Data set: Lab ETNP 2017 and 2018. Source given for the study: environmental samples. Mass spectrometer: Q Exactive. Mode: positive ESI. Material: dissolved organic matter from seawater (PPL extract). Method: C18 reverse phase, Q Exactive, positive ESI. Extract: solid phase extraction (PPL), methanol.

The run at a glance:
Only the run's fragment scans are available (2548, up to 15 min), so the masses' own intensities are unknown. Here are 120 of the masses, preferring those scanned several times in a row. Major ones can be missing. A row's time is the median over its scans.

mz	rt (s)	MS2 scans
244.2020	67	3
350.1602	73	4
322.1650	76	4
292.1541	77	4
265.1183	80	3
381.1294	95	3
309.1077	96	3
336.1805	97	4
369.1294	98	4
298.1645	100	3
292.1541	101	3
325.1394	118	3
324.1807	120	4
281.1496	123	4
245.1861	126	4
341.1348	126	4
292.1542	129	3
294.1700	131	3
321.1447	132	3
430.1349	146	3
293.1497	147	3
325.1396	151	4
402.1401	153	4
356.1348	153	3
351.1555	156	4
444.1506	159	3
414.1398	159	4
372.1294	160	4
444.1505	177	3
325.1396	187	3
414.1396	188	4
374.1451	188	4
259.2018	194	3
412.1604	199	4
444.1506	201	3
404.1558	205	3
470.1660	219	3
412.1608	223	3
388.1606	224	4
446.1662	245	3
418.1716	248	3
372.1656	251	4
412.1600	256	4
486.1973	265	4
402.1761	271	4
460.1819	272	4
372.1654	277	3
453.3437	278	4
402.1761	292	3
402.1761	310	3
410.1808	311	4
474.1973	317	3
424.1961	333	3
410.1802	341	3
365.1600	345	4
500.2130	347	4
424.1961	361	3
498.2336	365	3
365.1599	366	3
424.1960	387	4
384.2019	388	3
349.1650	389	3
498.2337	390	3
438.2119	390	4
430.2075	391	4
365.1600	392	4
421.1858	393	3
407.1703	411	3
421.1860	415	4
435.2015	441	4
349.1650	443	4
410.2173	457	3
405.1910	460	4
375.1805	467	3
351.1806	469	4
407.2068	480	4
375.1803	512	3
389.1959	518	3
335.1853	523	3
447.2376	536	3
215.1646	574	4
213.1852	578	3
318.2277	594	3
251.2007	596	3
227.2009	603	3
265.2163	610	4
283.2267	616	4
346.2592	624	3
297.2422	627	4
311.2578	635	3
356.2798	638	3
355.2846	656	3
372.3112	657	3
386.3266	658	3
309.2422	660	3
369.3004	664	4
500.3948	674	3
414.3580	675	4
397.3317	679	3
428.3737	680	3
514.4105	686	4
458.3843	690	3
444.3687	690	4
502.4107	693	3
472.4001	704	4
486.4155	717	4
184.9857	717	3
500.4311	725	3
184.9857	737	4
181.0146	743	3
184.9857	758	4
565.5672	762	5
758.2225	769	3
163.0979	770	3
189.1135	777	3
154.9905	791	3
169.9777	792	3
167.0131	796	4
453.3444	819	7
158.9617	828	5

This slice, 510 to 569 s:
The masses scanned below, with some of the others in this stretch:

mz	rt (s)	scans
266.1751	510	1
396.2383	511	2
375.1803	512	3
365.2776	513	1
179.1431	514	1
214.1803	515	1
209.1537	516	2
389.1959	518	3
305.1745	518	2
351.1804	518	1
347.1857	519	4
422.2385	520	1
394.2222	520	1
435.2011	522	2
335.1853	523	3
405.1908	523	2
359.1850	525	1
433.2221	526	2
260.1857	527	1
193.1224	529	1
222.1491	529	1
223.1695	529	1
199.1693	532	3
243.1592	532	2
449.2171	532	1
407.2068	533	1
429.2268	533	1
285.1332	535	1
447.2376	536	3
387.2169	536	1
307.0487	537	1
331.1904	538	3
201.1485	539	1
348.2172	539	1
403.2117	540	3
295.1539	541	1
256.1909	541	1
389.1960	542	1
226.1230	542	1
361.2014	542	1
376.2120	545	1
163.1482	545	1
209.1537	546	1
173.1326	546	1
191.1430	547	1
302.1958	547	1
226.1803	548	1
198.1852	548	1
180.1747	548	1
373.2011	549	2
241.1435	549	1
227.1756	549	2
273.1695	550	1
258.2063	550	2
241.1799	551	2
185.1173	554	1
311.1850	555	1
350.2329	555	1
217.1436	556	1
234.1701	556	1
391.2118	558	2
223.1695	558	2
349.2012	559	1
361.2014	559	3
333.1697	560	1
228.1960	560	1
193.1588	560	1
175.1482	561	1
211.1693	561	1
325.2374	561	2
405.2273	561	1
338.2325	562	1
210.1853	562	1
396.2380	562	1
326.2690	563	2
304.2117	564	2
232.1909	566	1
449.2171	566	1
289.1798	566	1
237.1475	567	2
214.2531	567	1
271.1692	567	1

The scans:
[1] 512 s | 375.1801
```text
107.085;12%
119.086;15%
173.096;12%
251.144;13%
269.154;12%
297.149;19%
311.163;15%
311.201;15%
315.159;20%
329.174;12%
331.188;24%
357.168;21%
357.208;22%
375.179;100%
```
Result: Tentative composition C21H27O6+. Estimated probability 0.75.
Peak formulas, by exact mass: 375.179 C21H27O6+ (precursor); 329.174 C20H25O4+ loss of CH2O2; 315.159 C19H23O4+ loss of C2H4O2; 311.163 C20H23O3+ loss of CH2O2 + H2O; 297.149 C19H21O3+ loss of C2H6O3; 269.154 C18H21O2+; 251.144 C18H19O+; 173.096 C12H13O+; 119.086 C9H11+; 107.085 C8H11+

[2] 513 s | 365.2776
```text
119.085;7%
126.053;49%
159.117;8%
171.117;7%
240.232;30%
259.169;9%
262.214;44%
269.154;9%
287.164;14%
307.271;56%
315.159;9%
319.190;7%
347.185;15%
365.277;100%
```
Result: Tentatively Lauramidopropyl betaine, CCCCCCCCCCCC(=O)NCCC[N+](C)(C)CC(=O)[O-] or a related isomer (C19H38N2O3, [M+Na]+). A better scan would help confirm this. Estimated probability 0.61.
Peak formulas, by exact mass: 365.277 C19H38N2NaO3+ (precursor); 307.271 C17H36N2NaO+ loss of C2H2O2; 262.214 C15H29NNaO+; 240.232 C15H30NO+; 171.117 C13H15+; 159.117 C12H15+; 126.053 C4H9NNaO2+; 119.085 C9H11+
Candidates for C19H38N2O3 [M+Na]+, with the chance of each: 37% Lauramidopropyl betaine, CCCCCCCCCCCC(=O)NCCC[N+](C)(C)CC(=O)[O-]; 63% other

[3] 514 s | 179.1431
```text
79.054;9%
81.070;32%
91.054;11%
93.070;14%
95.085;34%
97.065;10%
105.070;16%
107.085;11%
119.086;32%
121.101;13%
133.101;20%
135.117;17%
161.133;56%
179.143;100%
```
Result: The ion is C12H19O+. Estimated probability 1.00.
Peak formulas, by exact mass: 179.143 C12H19O+ (precursor); 161.133 C12H17+ loss of H2O; 135.117 C10H15+ loss of C2H4O; 133.101 C10H13+ loss of C2H6O; 121.101 C9H13+ loss of C3H6O; 119.086 C9H11+ loss of C3H8O; 107.085 C8H11+ loss of C4H8O; 105.070 C8H9+ loss of C4H10O; 97.065 C6H9O+ loss of C6H10; 95.085 C7H11+ loss of C5H8O; 93.070 C7H9+ loss of C5H10O; 91.054 C7H7+ loss of C5H12O; 81.070 C6H9+ loss of C6H10O; 79.054 C6H7+

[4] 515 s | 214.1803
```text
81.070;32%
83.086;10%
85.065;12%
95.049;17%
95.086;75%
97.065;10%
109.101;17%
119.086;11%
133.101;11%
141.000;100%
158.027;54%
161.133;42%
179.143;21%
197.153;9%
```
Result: The ion is C12H24NO2+. Estimated probability 0.91.
Peak formulas, by exact mass: 197.153 C12H21O2+ loss of NH3; 179.143 C12H19O+ loss of H2O + NH3; 161.133 C12H17+ loss of 2 H2O + NH3; 133.101 C10H13+; 119.086 C9H11+; 109.101 C8H13+; 97.065 C6H9O+; 95.086 C7H11+; 95.049 C6H7O+; 85.065 C5H9O+; 83.086 C6H11+; 81.070 C6H9+

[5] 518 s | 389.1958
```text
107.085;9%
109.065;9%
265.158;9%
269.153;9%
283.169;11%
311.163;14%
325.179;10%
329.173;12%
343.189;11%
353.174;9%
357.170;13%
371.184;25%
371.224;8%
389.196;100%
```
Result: The ion is C22H29O6+. Estimated probability 1.00.
Peak formulas, by exact mass: 389.196 C22H29O6+ (precursor); 357.170 C21H25O5+ loss of CH4O; 353.174 C22H25O4+ loss of 2 H2O; 325.179 C21H25O3+ loss of CH2O2 + H2O; 283.169 C19H23O2+; 269.153 C18H21O2+; 265.158 C19H21O+; 109.065 C7H9O+; 107.085 C8H11+

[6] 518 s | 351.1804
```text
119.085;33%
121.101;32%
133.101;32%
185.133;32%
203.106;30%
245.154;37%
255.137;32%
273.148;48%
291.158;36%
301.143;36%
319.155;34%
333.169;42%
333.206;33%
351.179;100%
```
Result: C19H27O6+; most likely C19H26O6 as [M+H]+. No structure assigned. Estimated probability 0.87.
Peak formulas, by exact mass: 351.179 C19H27O6+ (precursor); 319.155 C18H23O5+ loss of CH4O; 301.143 C18H21O4+; 291.158 C17H23O4+ loss of C2H4O2; 273.148 C17H21O3+ loss of C2H6O3; 255.137 C17H19O2+; 245.154 C16H21O2+; 203.106 C13H15O2+; 185.133 C14H17+; 133.101 C10H13+; 121.101 C9H13+; 119.085 C9H11+

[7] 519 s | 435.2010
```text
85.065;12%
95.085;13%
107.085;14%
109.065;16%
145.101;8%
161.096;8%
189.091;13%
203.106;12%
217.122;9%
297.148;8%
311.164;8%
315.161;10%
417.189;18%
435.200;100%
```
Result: Tentative composition C23H31O8+. Estimated probability 0.79.
Peak formulas, by exact mass: 435.200 C23H31O8+ (precursor); 311.164 C20H23O3+; 297.148 C19H21O3+; 217.122 C14H17O2+; 203.106 C13H15O2+; 189.091 C12H13O2+; 161.096 C11H13O+; 145.101 C11H13+; 109.065 C7H9O+; 107.085 C8H11+; 95.085 C7H11+; 85.065 C5H9O+

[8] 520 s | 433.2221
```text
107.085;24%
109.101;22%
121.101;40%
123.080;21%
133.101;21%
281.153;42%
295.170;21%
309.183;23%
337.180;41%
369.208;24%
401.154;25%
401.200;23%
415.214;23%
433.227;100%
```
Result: C24H33O7+; most likely C24H32O7 as [M+H]+. No structure assigned. Estimated probability 0.75.
Peak formulas, by exact mass: 433.227 C24H33O7+ (precursor); 337.180 C22H25O3+; 295.170 C20H23O2+; 281.153 C19H21O2+; 133.101 C10H13+; 123.080 C8H11O+; 121.101 C9H13+; 109.101 C8H13+; 107.085 C8H11+

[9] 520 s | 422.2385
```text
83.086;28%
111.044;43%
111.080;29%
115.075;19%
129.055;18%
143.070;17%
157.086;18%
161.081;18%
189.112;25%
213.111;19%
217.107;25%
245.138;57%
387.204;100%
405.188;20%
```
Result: C19H36NO9+; most likely C19H32O9 as [M+NH4]+. No structure assigned. Estimated probability 0.98.
Peak formulas, by exact mass: 245.138 C12H21O5+; 217.107 C10H17O5+; 189.112 C9H17O4+; 161.081 C7H13O4+; 157.086 C8H13O3+; 143.070 C7H11O3+; 129.055 C6H9O3+; 115.075 C6H11O2+; 111.080 C7H11O+; 111.044 C6H7O2+; 83.086 C6H11+

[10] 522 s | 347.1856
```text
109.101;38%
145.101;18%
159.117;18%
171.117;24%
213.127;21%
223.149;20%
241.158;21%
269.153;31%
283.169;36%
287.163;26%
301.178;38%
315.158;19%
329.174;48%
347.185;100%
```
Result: C20H27O5+; most likely C20H26O5 as [M+H]+. No structure assigned. Estimated probability 0.71.
Peak formulas, by exact mass: 347.185 C20H27O5+ (precursor); 329.174 C20H25O4+ loss of H2O; 287.163 C18H23O3+ loss of C2H4O2; 283.169 C19H23O2+ loss of CH2O2 + H2O; 269.153 C18H21O2+ loss of C2H6O3; 241.158 C17H21O+; 223.149 C17H19+; 213.127 C15H17O+; 171.117 C13H15+; 159.117 C12H15+; 145.101 C11H13+; 109.101 C8H13+
Candidates for C20H26O5 [M+H]+, with the chance of each: 15% gibberellin A4 methyl ester, C=C1CC23CC1CCC2C12CCC(O)C(C)(C(=O)O1)C2C3C(=O)OC; 5% COC(=O)C1C2C3(C)CCCC2(COC3=O)C2CCC3CC12CC3=O; 4% gibberellin A20 methyl ester, C=C1CC23CC1(O)CCC2C12CCCC(C)(C(=O)O1)C2C3C(=O)OC; 3% COCC(C)C1OC(=O)C=C2C1=CC1OC(=O)C3(C)CCCC2(C)C13; 73% other

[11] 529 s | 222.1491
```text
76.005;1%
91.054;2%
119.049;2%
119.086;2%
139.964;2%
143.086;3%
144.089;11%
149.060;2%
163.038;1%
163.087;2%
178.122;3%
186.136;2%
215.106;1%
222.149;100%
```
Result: The ion is C13H20NO2+.

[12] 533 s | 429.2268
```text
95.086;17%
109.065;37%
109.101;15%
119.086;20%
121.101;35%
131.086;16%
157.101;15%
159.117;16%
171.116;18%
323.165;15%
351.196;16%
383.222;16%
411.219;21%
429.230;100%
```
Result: The ion is C25H33O6+. Estimated probability 0.99.
Peak formulas, by exact mass: 429.230 C25H33O6+ (precursor); 383.222 C24H31O4+ loss of CH2O2; 351.196 C23H27O3+ loss of C2H6O3; 323.165 C21H23O3+; 171.116 C13H15+; 159.117 C12H15+; 157.101 C12H13+; 131.086 C10H11+; 121.101 C9H13+; 119.086 C9H11+; 109.101 C8H13+; 109.065 C7H9O+; 95.086 C7H11+
Candidates for C25H32O6 [M+H]+, with the chance of each: 9% andilesin A, CC1(C)OC(=O)C=CC2(C)C1CCC13CC4(C)C(=O)C(C)(CC21)C31COC(=O)C1C4O; 4% Insuetolide A, CC12CC3C(=O)OCC34OC3(CCC5C(C)(C)OC(=O)C=CC5(C)C3CC4(C)C1=O)C2; 87% other

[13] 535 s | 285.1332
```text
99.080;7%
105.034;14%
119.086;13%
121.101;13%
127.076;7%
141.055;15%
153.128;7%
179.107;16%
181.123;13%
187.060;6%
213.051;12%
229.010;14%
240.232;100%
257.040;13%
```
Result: Tentative composition C14H21O6+.

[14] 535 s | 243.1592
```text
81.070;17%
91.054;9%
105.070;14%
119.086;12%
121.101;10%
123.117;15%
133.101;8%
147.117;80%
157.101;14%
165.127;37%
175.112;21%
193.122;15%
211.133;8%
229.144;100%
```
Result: A weak lead: FA 12:2;O2 methyl ester, C13H22O4, [M+H]+. Estimated probability 0.55.
Peak formulas, by exact mass: 229.144 C12H21O4+ loss of CH2; 211.133 C12H19O3+ loss of CH4O; 193.122 C12H17O2+; 175.112 C12H15O+; 165.127 C11H17O+ loss of C2H6O3; 157.101 C12H13+; 147.117 C11H15+; 133.101 C10H13+; 123.117 C9H15+; 121.101 C9H13+; 119.086 C9H11+; 105.070 C8H9+; 91.054 C7H7+; 81.070 C6H9+

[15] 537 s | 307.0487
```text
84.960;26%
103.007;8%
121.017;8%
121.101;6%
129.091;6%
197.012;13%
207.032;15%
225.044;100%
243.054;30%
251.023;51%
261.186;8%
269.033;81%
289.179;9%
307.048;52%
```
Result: Likely metal adduct ion. Estimated probability 0.87.

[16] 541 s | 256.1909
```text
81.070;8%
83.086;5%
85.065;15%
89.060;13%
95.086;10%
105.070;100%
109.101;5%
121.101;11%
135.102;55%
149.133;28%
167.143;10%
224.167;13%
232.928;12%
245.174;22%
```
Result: C14H26NO3+; most likely C14H22O3 as [M+NH4]+. No structure assigned. Estimated probability 0.83.
Peak formulas, by exact mass: 167.143 C11H19O+ loss of C3H7NO2; 149.133 C11H17+; 135.102 C6H15O3+; 121.101 C9H13+; 109.101 C8H13+; 105.070 C8H9+; 95.086 C7H11+; 85.065 C5H9O+; 83.086 C6H11+; 81.070 C6H9+

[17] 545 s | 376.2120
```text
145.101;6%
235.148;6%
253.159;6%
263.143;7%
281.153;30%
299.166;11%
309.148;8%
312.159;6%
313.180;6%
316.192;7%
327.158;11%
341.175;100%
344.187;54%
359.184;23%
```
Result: Losses from the precursor: NH3 to 359.184, CH4O to 344.187, H2O + NH3 to 341.175. Fragments with one fitting formula: 145.101 C11H13+.

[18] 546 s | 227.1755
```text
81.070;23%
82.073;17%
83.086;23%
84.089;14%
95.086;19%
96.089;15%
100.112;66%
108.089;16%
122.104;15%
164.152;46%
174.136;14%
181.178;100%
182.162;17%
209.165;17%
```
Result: Losses from the precursor: H2O to 209.165. Fragments with one fitting formula: 100.112 C6H14N+, 95.086 C7H11+, 83.086 C6H11+, 81.070 C6H9+.

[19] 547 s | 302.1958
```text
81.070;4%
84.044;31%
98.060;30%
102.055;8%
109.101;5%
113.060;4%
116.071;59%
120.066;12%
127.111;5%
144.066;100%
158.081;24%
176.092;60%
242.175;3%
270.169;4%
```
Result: Likely Glu-C10:0, CCCCCCCCCC(=O)NC(CCC(=O)O)C(=O)O or a close isomer (C15H27NO5, [M+H]+). Estimated probability 0.90.
Peak formulas, by exact mass: 176.092 C7H14NO4+; 158.081 C7H12NO3+; 144.066 C6H10NO3+; 127.111 C8H15O+; 120.066 C4H10NO3+; 116.071 C5H10NO2+; 109.101 C8H13+; 102.055 C4H8NO2+; 98.060 C5H8NO+; 84.044 C4H6NO+

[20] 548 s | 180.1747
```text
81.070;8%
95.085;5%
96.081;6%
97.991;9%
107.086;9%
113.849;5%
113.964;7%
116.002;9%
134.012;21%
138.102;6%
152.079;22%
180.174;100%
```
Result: The ion is C12H22N+. A better scan would help confirm this.

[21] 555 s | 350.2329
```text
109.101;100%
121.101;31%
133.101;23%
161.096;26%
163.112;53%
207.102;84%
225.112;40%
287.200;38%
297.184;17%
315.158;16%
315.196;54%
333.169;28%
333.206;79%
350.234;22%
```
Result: C20H32NO4+; most likely C20H28O4 as [M+NH4]+. No structure assigned. Estimated probability 0.99.
Peak formulas, by exact mass: 350.234 C20H32NO4+ (precursor); 333.206 C20H29O4+ loss of NH3; 315.196 C20H27O3+ loss of H2O + NH3; 297.184 C20H25O2+ loss of 2 H2O + NH3; 287.200 C19H27O2+ loss of CH5NO2; 225.112 C12H17O4+; 207.102 C12H15O3+; 163.112 C11H15O+; 161.096 C11H13O+; 133.101 C10H13+; 121.101 C9H13+; 109.101 C8H13+

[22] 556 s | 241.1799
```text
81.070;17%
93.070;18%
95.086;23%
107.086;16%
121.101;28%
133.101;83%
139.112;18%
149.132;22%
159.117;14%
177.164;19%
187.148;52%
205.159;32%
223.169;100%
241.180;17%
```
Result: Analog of FA 18:2;O; mass difference -56.0626, -C4H8. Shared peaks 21, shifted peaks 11. Formula C14H24O3, [M+H]+. The formula is firmer than the structure.
Peak formulas, by exact mass: 241.180 C14H25O3+ (precursor); 223.169 C14H23O2+ loss of H2O; 205.159 C14H21O+ loss of 2 H2O; 187.148 C14H19+ loss of 3 H2O; 177.164 C13H21+ loss of CH2O2 + H2O; 159.117 C12H15+; 149.132 C11H17+ loss of C3H8O3; 139.112 C9H15O+; 121.101 C9H13+; 107.086 C8H11+; 95.086 C7H11+; 93.070 C7H9+; 81.070 C6H9+

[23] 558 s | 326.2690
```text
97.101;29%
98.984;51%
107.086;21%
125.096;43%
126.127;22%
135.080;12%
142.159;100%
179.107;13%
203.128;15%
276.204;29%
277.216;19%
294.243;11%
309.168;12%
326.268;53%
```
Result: The ion is C19H36NO3+. Estimated probability 0.99.
Peak formulas, by exact mass: 326.268 C19H36NO3+ (precursor); 294.243 C18H32NO2+ loss of CH4O; 277.216 C18H29O2+; 179.107 C11H15O2+; 142.159 C9H20N+; 135.080 C9H11O+; 126.127 C8H16N+; 125.096 C8H13O+; 107.086 C8H11+; 97.101 C7H13+

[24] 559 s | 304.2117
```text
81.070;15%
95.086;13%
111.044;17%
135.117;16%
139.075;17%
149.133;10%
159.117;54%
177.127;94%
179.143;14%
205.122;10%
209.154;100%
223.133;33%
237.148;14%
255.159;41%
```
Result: The ion is C15H30NO5+. Estimated probability 1.00.
Peak formulas, by exact mass: 255.159 C14H23O4+; 237.148 C14H21O3+; 223.133 C13H19O3+; 209.154 C13H21O2+; 205.122 C13H17O2+; 179.143 C12H19O+; 177.127 C12H17O+; 159.117 C12H15+; 149.133 C11H17+; 139.075 C8H11O2+; 135.117 C10H15+; 111.044 C6H7O2+; 95.086 C7H11+; 81.070 C6H9+

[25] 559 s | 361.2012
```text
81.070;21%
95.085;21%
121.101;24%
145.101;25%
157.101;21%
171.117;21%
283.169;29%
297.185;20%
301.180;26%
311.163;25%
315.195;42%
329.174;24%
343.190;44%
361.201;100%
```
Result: The ion is C21H29O5+. Estimated probability 1.00.
Peak formulas, by exact mass: 361.201 C21H29O5+ (precursor); 343.190 C21H27O4+ loss of H2O; 329.174 C20H25O4+ loss of CH4O; 315.195 C20H27O3+ loss of CH2O2; 311.163 C20H23O3+; 301.180 C19H25O3+ loss of C2H4O2; 297.185 C20H25O2+ loss of CH2O2 + H2O; 283.169 C19H23O2+ loss of C2H6O3; 171.117 C13H15+; 157.101 C12H13+; 145.101 C11H13+; 121.101 C9H13+; 95.085 C7H11+; 81.070 C6H9+

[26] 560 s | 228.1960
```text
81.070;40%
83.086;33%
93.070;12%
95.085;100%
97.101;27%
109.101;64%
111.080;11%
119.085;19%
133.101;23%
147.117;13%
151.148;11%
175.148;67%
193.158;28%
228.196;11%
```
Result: The ion is C13H26NO2+. Estimated probability 1.00.
Peak formulas, by exact mass: 228.196 C13H26NO2+ (precursor); 193.158 C13H21O+ loss of H2O + NH3; 175.148 C13H19+ loss of 2 H2O + NH3; 151.148 C11H19+ loss of C2H7NO2; 147.117 C11H15+; 133.101 C10H13+; 119.085 C9H11+; 111.080 C7H11O+; 109.101 C8H13+; 97.101 C7H13+; 95.085 C7H11+; 93.070 C7H9+; 83.086 C6H11+; 81.070 C6H9+

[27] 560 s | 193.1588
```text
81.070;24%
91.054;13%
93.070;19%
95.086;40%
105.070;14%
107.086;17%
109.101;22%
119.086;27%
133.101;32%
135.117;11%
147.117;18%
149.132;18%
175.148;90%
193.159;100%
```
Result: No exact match. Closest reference: FA 14:1 ([M+H-H2O]+ 209.1900), shifted by -16.0313 (-CH4). (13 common, 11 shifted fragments) That gives C13H21O+. The formula is firmer than the structure.
Peak formulas, by exact mass: 193.159 C13H21O+ (precursor); 175.148 C13H19+ loss of H2O; 149.132 C11H17+ loss of C2H4O; 147.117 C11H15+ loss of C2H6O; 135.117 C10H15+ loss of C3H6O; 133.101 C10H13+ loss of C3H8O; 119.086 C9H11+ loss of C4H10O; 109.101 C8H13+ loss of C5H8O; 107.086 C8H11+ loss of C5H10O; 105.070 C8H9+ loss of C5H12O; 95.086 C7H11+ loss of C6H10O; 93.070 C7H9+; 91.054 C7H7+; 81.070 C6H9+

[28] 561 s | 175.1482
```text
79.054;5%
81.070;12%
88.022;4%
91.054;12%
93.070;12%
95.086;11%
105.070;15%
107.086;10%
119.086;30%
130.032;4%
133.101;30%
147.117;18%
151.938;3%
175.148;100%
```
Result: The ion is C13H19+. May be an in-source fragment. Estimated probability 1.00.
Peak formulas, by exact mass: 175.148 C13H19+ (precursor); 147.117 C11H15+ loss of C2H4; 133.101 C10H13+ loss of C3H6; 119.086 C9H11+ loss of C4H8; 107.086 C8H11+ loss of C5H8; 105.070 C8H9+ loss of C5H10; 95.086 C7H11+ loss of C6H8; 93.070 C7H9+ loss of C6H10; 91.054 C7H7+ loss of C6H12; 81.070 C6H9+ loss of C7H10; 79.054 C6H7+ loss of C7H12

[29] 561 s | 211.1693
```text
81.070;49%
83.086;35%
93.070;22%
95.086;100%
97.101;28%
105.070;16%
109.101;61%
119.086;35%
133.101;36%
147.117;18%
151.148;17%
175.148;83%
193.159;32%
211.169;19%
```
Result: Probably FA 13:1;O, C13H24O3, as [M+H-H2O]+. Estimated probability 0.72.
Peak formulas, by exact mass: 211.169 C13H23O2+ (precursor); 193.159 C13H21O+ loss of H2O; 175.148 C13H19+ loss of 2 H2O; 151.148 C11H19+ loss of C2H4O2; 147.117 C11H15+; 133.101 C10H13+; 109.101 C8H13+; 105.070 C8H9+; 97.101 C7H13+; 95.086 C7H11+; 93.070 C7H9+; 83.086 C6H11+; 81.070 C6H9+

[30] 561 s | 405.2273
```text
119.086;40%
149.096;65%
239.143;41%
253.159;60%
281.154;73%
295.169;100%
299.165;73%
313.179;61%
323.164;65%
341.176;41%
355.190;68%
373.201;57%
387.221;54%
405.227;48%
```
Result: The ion is C23H33O6+. Estimated probability 1.00.
Peak formulas, by exact mass: 405.227 C23H33O6+ (precursor); 373.201 C22H29O5+ loss of CH4O; 355.190 C22H27O4+; 341.176 C21H25O4+; 323.164 C21H23O3+; 313.179 C20H25O3+ loss of C3H8O3; 299.165 C19H23O3+; 295.169 C20H23O2+; 253.159 C18H21O+; 239.143 C17H19O+; 149.096 C10H13O+; 119.086 C9H11+

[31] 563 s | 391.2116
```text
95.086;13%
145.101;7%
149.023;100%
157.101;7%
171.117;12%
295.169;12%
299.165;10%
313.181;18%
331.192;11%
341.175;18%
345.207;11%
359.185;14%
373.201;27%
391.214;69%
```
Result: The ion is C22H31O6+. Estimated probability 1.00.
Peak formulas, by exact mass: 391.214 C22H31O6+ (precursor); 373.201 C22H29O5+ loss of H2O; 359.185 C21H27O5+ loss of CH4O; 345.207 C21H29O4+ loss of CH2O2; 341.175 C21H25O4+; 331.192 C20H27O4+ loss of C2H4O2; 313.181 C20H25O3+ loss of C2H6O3; 299.165 C19H23O3+ loss of C3H8O3; 295.169 C20H23O2+; 171.117 C13H15+; 157.101 C12H13+; 149.023 C8H5O3+; 145.101 C11H13+; 95.086 C7H11+

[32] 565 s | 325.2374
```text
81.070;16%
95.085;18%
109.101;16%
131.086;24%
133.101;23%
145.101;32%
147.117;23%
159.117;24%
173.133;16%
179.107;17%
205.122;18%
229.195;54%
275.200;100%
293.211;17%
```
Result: The ion is C19H33O4+. Estimated probability 0.99.
Peak formulas, by exact mass: 293.211 C18H29O3+ loss of CH4O; 275.200 C18H27O2+; 229.195 C17H25+; 179.107 C11H15O2+; 173.133 C13H17+; 159.117 C12H15+; 147.117 C11H15+; 145.101 C11H13+; 133.101 C10H13+; 131.086 C10H11+; 109.101 C8H13+; 95.085 C7H11+; 81.070 C6H9+

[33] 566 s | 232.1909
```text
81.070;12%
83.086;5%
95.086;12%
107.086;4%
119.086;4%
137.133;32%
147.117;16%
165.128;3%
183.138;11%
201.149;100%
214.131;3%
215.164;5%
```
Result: The ion is C12H26NO3+. Estimated probability 1.00. Likely class: Fatty Acyls.
Peak formulas, by exact mass: 215.164 C12H23O3+ loss of NH3; 201.149 C11H21O3+ loss of CH5N; 183.138 C11H19O2+; 147.117 C11H15+; 137.133 C10H17+; 95.086 C7H11+; 83.086 C6H11+; 81.070 C6H9+

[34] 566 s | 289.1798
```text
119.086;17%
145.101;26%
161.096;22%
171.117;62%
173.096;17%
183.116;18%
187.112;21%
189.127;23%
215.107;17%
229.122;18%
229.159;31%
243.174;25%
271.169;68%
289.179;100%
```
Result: The ion is C18H25O3+. Estimated probability 1.00.
Peak formulas, by exact mass: 289.179 C18H25O3+ (precursor); 271.169 C18H23O2+ loss of H2O; 243.174 C17H23O+ loss of CH2O2; 229.159 C16H21O+ loss of C2H4O2; 229.122 C15H17O2+ loss of C3H8O; 215.107 C14H15O2+ loss of C4H10O; 189.127 C13H17O+; 187.112 C13H15O+; 183.116 C14H15+; 173.096 C12H13O+; 171.117 C13H15+; 161.096 C11H13O+; 145.101 C11H13+; 119.086 C9H11+

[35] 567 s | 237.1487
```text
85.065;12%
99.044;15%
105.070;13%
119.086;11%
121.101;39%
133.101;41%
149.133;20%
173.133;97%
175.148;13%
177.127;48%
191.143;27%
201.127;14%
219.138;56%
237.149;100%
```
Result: The ion is C14H21O3+. Estimated probability 1.00.
Peak formulas, by exact mass: 237.149 C14H21O3+ (precursor); 219.138 C14H19O2+ loss of H2O; 201.127 C14H17O+ loss of 2 H2O; 191.143 C13H19O+ loss of CH2O2; 177.127 C12H17O+ loss of C2H4O2; 175.148 C13H19+ loss of CH2O3; 173.133 C13H17+ loss of CH2O2 + H2O; 149.133 C11H17+ loss of C3H4O3; 133.101 C10H13+; 121.101 C9H13+; 119.086 C9H11+; 105.070 C8H9+; 99.044 C5H7O2+; 85.065 C5H9O+

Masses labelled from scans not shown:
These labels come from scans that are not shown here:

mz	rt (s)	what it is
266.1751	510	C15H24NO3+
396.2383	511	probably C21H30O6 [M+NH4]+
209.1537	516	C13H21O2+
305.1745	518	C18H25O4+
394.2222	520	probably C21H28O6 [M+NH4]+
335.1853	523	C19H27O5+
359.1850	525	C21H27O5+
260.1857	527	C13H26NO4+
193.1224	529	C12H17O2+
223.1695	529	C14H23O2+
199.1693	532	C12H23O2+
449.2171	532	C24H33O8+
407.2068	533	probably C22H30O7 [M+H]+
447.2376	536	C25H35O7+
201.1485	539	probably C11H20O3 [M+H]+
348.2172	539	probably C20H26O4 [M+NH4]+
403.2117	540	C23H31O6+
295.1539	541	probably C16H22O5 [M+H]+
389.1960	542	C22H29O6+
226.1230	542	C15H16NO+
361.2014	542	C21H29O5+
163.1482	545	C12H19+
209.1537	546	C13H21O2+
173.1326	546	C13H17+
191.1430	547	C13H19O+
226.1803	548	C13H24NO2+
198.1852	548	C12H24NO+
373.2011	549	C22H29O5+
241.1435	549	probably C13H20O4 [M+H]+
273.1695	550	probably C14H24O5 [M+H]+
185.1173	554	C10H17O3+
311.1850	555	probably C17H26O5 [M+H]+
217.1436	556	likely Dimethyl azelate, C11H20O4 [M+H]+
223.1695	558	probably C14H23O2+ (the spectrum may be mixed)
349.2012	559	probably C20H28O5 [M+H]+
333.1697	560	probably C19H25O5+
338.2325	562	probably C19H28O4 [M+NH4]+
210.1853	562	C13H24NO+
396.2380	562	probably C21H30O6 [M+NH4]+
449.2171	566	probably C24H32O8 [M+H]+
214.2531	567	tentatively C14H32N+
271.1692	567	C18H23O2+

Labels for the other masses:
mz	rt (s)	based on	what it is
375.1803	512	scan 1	tentatively C21H27O6+
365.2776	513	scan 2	tentatively Lauramidopropyl betaine or an isomer, C19H38N2O3 [M+Na]+, usually a lab contaminant
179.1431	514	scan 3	C12H19O+
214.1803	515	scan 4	C12H24NO2+
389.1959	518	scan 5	C22H29O6+
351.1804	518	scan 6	probably C19H26O6 [M+H]+
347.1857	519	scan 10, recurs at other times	probably C20H26O5 [M+H]+ (perhaps background, or a peak's tail)
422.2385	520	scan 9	probably C19H32O9 [M+NH4]+
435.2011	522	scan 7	tentatively C23H31O8+
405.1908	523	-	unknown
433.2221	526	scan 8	probably C24H32O7 [M+H]+
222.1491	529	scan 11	probably C13H20NO2+
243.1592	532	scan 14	tentatively FA 12:2;O2 methyl ester, C13H22O4 [M+H]+
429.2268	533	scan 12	C25H33O6+
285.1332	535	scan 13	tentatively C14H21O6+
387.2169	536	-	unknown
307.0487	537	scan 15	probably a metal adduct ion
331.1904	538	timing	probably [M+H]+ of the molecule that gives 348.2172 (C20H26O4)
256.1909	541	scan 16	probably C14H22O3 [M+NH4]+
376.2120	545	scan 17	unknown
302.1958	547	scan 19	likely Glu-C10:0 or an isomer, C15H27NO5 [M+H]+
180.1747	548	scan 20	probably C12H22N+
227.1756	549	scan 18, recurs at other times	unknown (perhaps background, or a peak's tail)
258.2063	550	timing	probably [M+NH4]+ of the molecule that gives 241.1799 (C14H24O3)
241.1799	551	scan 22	probably C14H24O3 [M+H]+
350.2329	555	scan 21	probably C20H28O4 [M+NH4]+
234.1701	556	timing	probably [M+NH4]+ of the molecule that gives 217.1436 (likely Dimethyl azelate)
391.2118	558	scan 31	C22H31O6+
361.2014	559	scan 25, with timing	probably [M+H-H2O]+ of the molecule that gives 396.2380 (C21H30O6)
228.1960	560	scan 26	C13H26NO2+
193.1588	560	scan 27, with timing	probably [M+H-2H2O]+ of the molecule that gives 211.1693 (likely FA 13:1;O)
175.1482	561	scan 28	C13H19+
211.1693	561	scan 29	likely FA 13:1;O, C13H24O3 [M+H-H2O]+
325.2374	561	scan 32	C19H33O4+
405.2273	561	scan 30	C23H33O6+
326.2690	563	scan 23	C19H36NO3+
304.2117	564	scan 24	C15H30NO5+
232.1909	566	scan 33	C12H26NO3+
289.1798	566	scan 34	C18H25O3+
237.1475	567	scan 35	C14H21O3+

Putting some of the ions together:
- At 539 s, 2 masses probably come from one molecule, C20H26O4: 348.2172 [M+NH4]+ and 331.1904 [M+H]+.
- At 551 s, 2 masses probably come from one molecule, C14H24O3: 241.1799 [M+H]+ and 258.2063 [M+NH4]+.
- At 556 s, 2 masses probably come from one molecule, likely Dimethyl azelate (C11H20O4): 217.1436 [M+H]+ and 234.1701 [M+NH4]+.
- At 561 s, 2 masses probably come from one molecule, likely FA 13:1;O (C13H24O3): 211.1693 [M+H-H2O]+ and 193.1588 [M+H-2H2O]+.
- At 562 s, 2 masses probably come from one molecule, C21H30O6: 396.2380 [M+NH4]+ and 361.2014 [M+H-H2O]+.